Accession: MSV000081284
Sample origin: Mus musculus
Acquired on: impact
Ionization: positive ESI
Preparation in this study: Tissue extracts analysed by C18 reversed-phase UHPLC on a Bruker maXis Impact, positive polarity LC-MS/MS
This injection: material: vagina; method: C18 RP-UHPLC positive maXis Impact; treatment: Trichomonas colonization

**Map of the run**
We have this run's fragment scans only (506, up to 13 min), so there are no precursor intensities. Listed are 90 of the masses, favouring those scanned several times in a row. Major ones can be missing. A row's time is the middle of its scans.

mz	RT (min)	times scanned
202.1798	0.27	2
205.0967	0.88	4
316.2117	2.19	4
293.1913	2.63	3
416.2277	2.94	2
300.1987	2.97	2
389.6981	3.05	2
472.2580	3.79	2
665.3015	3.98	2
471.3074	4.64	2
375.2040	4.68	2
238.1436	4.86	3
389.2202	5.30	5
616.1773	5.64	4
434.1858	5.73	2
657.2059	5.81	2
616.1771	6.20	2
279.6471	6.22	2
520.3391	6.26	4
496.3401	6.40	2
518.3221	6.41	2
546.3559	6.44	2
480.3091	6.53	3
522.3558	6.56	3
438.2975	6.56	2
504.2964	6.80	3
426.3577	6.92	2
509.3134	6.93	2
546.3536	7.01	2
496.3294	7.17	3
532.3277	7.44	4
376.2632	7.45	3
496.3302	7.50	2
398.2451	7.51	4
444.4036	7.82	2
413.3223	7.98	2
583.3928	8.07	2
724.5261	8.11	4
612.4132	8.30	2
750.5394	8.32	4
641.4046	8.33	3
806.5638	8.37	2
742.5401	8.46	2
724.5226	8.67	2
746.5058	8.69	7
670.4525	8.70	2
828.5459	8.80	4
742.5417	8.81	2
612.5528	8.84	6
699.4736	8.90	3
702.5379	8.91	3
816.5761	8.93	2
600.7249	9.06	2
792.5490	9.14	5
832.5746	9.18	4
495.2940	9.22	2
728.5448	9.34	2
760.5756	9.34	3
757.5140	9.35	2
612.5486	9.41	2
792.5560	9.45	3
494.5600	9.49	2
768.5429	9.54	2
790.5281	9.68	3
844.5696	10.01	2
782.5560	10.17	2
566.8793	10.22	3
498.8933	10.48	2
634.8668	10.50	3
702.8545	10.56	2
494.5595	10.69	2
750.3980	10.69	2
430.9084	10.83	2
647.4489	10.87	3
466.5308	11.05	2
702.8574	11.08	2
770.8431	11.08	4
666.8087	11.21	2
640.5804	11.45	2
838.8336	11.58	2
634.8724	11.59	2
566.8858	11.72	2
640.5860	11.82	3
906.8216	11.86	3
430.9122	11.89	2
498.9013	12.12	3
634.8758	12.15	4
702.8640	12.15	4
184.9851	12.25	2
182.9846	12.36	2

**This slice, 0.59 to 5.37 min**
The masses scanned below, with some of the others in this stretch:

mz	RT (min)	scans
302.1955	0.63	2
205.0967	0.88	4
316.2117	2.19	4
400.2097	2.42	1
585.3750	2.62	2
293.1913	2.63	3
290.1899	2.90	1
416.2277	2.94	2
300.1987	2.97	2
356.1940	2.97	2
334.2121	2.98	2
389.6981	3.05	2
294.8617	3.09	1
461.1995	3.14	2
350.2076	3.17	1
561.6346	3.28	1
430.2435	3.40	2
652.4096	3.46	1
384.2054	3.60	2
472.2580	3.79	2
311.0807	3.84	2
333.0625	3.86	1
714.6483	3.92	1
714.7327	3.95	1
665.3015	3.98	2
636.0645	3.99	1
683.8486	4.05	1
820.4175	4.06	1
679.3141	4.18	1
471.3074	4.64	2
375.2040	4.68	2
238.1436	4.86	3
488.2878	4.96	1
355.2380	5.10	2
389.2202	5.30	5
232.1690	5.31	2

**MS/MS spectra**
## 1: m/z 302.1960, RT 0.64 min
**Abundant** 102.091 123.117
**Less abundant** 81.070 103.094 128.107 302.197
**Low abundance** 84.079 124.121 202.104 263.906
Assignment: [M+H]+ of C15H27NO5; best candidate, uncertain: CC1(C)CC(OC(=O)CCC(=O)O)CC(C)(C)N1CCO. Confidence 0.66.
Assigned peaks:
- 81.070 = C6H9+
- 102.091 = C5H12NO+
- 123.117 = C9H15+
- 128.107 = C7H14NO+
- 302.197 = C15H28NO5+ (precursor)
Possible structures for C15H27NO5 [M+H]+ (probability):
- CC1(C)CC(OC(=O)CCC(=O)O)CC(C)(C)N1CCO, p=0.66
- CC1(C)CC(O)CC(C)(C)N1CCOC(=O)CCC(=O)O, p=0.05
- CCON1C(C)(C)CC(OC(=O)CCC(=O)O)CC1(C)C, p=0.04
- CC(O)N1C(C)(C)CC(OC(=O)CCC(=O)O)CC1(C)C, p=0.03
- other, p=0.22

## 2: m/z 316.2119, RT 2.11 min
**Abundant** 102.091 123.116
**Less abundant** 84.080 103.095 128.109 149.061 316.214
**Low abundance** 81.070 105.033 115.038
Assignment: C16H30NO5+; most likely C16H29NO5 as [M+H]+. No structure assigned. A better scan would help confirm this. Confidence 0.89.
Assigned peaks:
- 81.070 = C6H9+
- 84.080 = C5H10N+
- 102.091 = C5H12NO+
- 105.033 = C7H5O+
- 123.116 = C9H15+
- 316.214 = C16H30NO5+ (precursor)
Possible structures for C16H29NO5 [M+H]+ (probability):
- COC(=O)CCC(=O)OCCN1C(C)(C)CC(O)CC1(C)C, p=0.09
- CC1(C)CC(OC(=O)CCCC(=O)O)CC(C)(C)N1CCO (in silico), p=0.03
- COC(=O)CCC(=O)OC1CC(C)(C)N(CCO)C(C)(C)C1 (in silico), p=0.03
- other, p=0.85

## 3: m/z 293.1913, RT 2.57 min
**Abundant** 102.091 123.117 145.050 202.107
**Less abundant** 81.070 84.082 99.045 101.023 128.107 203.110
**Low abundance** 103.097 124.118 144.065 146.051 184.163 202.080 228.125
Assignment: By mass alone: 128.107 C7H14NO+, 123.117 C9H15+, 81.070 C6H9+.

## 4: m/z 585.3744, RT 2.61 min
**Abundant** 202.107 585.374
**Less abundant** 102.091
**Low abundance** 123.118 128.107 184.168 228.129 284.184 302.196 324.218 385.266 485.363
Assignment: C30H53N2O9+; most likely C30H52N2O9 as [M+H]+. No structure assigned. Confidence 0.71.
Assigned peaks:
- 102.091 = C5H12NO+
- 128.107 = C7H14NO+
- 202.107 = C9H16NO4+
- 284.184 = C15H26NO4+
- 302.196 = C15H28NO5+
- 324.218 = C18H30NO4+
- 585.374 = C30H53N2O9+ (precursor)

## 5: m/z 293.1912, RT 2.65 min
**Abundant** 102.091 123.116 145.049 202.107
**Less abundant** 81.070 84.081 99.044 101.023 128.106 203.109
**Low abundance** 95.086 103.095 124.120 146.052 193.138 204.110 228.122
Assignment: By mass alone: 123.116 C9H15+, 95.086 C7H11+, 84.081 C5H10N+, 81.070 C6H9+. Commonly read as 84.081 (lysine or pipecolate immonium), though other structures fit.

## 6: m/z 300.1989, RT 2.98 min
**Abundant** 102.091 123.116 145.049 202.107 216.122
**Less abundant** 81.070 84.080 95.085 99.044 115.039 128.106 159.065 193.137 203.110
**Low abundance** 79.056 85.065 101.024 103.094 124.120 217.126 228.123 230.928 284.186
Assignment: Reads as magnesium adduct ion (MgC12H31NO4Na+). Confidence 0.56.

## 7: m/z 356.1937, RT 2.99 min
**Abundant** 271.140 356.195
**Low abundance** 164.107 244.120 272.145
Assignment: C18H27N3NaO3+; most likely C18H27N3O3 as [M+Na]+. No structure assigned. This ion alone may not settle the call. Confidence 0.85.
Assigned peaks:
- 164.107 = C10H14NO+
- 271.140 = C14H20N2NaO2+ (C4H7NO lost)
- 356.195 = C18H27N3NaO3+ (precursor)

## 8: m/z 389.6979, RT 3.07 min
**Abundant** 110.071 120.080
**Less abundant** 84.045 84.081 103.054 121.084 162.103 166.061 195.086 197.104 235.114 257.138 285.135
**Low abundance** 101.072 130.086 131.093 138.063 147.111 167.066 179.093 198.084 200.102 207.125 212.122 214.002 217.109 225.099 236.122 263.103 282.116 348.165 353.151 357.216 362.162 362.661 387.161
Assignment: By mass alone: 120.080 C8H10N+, 103.054 C8H7+, 84.081 C5H10N+. Commonly read as 120.080 (phenylalanine immonium), 84.081 (lysine or pipecolate immonium), though other structures fit.

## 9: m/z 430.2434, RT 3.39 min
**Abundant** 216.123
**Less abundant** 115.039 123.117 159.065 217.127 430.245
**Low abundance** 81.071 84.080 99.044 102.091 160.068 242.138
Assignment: Likely COC(=O)CCC(=O)OCCN1C(C)(C)CC(OC(=O)CCC(=O)OC)CC1(C)C (C21H35NO8, [M+H]+). Confidence 0.78. Likely class: Carboxylic acids and derivatives.
Assigned peaks:
- 99.044 = C5H7O2+
- 102.091 = C5H12NO+
- 115.039 = C5H7O3+ (*C(=O)CCC(=O)OC)
- 123.117 = C9H15+
- 159.065 = C7H11O4+ (*CCOC(=O)CCC(=O)OC)
- 216.123 = C10H18NO4+
- 242.138 = C12H20NO4+
- 430.245 = C21H36NO8+ (precursor)
Possible structures for C21H35NO8 [M+H]+ (probability):
- COC(=O)CCC(=O)OCCN1C(C)(C)CC(OC(=O)CCC(=O)OC)CC1(C)C, p=0.78
- other, p=0.22

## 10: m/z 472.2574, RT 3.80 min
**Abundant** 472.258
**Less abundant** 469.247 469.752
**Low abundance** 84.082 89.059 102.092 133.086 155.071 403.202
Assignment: By mass alone: 155.071 C8H11O3+, 133.086 C6H13O3+, 89.059 C4H9O2+. Commonly read as 133.086 (polyethylene glycol unit), 89.059 (polyethylene glycol unit), though other structures fit.

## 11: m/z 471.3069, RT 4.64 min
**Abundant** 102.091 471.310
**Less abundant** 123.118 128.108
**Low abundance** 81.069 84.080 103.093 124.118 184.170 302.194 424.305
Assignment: C24H43N2O7+; most likely C24H42N2O7 as [M+H]+. No structure assigned. Confidence 0.80.
Assigned peaks:
- 81.069 = C6H9+
- 84.080 = C5H10N+
- 102.091 = C5H12NO+
- 184.170 = C11H22NO+
- 302.194 = C15H28NO5+
- 471.310 = C24H43N2O7+ (precursor)

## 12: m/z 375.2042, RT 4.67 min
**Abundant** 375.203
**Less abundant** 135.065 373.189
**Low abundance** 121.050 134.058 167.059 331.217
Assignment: Tentative composition C22H28N2NaO2+. This ion alone may not settle the call. Confidence 0.89.
Assigned peaks:
- 134.058 = C6H9NNaO+
- 167.059 = C9H8N2Na+
- 375.203 = C22H28N2NaO2+ (precursor)

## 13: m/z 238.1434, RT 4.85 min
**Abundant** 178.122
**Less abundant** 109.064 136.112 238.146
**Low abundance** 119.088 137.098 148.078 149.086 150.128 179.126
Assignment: C13H20NO3+; most likely C13H19NO3 as [M+H]+. No structure assigned. Confidence 0.86.
Assigned peaks:
- 109.064 = C7H9O+
- 136.112 = C9H14N+
- 150.128 = C10H16N+ (C3H4O3 lost)
- 178.122 = C11H16NO+ (C2H4O2 lost)
- 238.146 = C13H20NO3+ (precursor)

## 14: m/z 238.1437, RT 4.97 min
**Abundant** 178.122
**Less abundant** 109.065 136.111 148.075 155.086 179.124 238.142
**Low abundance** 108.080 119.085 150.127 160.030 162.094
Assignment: C13H20NO3+; most likely C13H19NO3 as [M+H]+. No structure assigned. Confidence 0.85.
Assigned peaks:
- 108.080 = C7H10N+
- 109.065 = C7H9O+
- 119.085 = C9H11+
- 136.111 = C9H14N+
- 148.075 = C9H10NO+ (C4H10O2 lost)
- 150.127 = C10H16N+ (C3H4O3 lost)
- 155.086 = C12H11+
- 178.122 = C11H16NO+ (C2H4O2 lost)
- 238.142 = C13H20NO3+ (precursor)

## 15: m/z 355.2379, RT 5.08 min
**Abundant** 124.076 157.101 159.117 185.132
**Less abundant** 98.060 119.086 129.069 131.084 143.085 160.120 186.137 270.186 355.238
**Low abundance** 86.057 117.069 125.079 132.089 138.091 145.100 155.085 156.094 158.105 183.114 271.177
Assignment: Tentative composition C22H31N2O2+. Confidence 0.77.
Assigned peaks:
- 98.060 = C5H8NO+
- 117.069 = C9H9+
- 119.086 = C9H11+
- 124.076 = C7H10NO+
- 129.069 = C10H9+
- 138.091 = C8H12NO+
- 143.085 = C11H11+
- 145.100 = C11H13+
- 155.085 = C12H11+
- 157.101 = C12H13+
- 159.117 = C12H15+
- 185.132 = C14H17+
- 270.186 = C18H24NO+ (C4H7NO lost)
- 355.238 = C22H31N2O2+ (precursor)

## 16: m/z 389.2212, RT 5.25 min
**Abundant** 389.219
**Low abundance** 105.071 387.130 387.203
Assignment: Tentative composition C21H25N8+. A better scan would help confirm this.

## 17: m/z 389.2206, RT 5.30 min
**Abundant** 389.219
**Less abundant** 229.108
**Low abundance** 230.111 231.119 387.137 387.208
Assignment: Tentative composition C23H30N2NaO2+. A better scan would help confirm this.

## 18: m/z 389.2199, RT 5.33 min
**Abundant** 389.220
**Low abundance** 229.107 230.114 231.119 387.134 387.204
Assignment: Tentative composition C23H30N2NaO2+. A better scan would help confirm this. Confidence 0.78.
Assigned peaks:
- 229.107 = C12H16NNaO2+•
- 230.114 = C12H17NNaO2+
- 389.220 = C23H30N2NaO2+ (precursor)

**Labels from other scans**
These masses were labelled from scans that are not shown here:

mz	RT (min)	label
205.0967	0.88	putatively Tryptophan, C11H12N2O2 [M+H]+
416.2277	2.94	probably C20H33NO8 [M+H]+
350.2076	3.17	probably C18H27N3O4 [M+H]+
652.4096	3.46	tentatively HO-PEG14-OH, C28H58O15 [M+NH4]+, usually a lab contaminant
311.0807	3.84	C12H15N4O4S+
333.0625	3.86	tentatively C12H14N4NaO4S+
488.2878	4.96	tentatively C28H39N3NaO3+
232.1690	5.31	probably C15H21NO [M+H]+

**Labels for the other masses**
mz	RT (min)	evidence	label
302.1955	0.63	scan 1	tentatively CC1(C)CC(OC(=O)CCC(=O)O)CC(C)(C)N1CCO, C15H27NO5 [M+H]+, usually a lab contaminant
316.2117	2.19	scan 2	probably C16H29NO5 [M+H]+
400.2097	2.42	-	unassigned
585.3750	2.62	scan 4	probably C30H52N2O9 [M+H]+
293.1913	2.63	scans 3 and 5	unassigned
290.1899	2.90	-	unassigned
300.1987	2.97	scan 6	probably a magnesium adduct ion
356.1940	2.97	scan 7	probably C18H27N3O3 [M+Na]+
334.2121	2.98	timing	probably [M+H]+ of the molecule that gives 356.1940 (C18H27N3O3)
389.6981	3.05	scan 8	unassigned
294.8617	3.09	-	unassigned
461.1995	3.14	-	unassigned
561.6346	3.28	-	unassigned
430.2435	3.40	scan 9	likely COC(=O)CCC(=O)OCCN1C(C)(C)CC(OC(=O)CCC(=O)OC)CC1(C)C, C21H35NO8 [M+H]+, usually a lab contaminant
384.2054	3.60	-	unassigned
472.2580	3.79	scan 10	unassigned
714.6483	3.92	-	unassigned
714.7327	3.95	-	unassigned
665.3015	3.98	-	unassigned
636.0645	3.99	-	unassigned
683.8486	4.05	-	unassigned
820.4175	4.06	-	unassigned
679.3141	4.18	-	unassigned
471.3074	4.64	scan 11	probably C24H42N2O7 [M+H]+
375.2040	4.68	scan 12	tentatively C22H28N2NaO2+
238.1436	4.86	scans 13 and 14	probably C13H19NO3 [M+H]+
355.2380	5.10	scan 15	tentatively C22H31N2O2+
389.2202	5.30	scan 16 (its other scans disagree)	tentatively C21H25N8+

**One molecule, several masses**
- At 2.97 min, 2 masses probably come from one molecule, C18H27N3O3: 356.1940 [M+Na]+ and 334.2121 [M+H]+.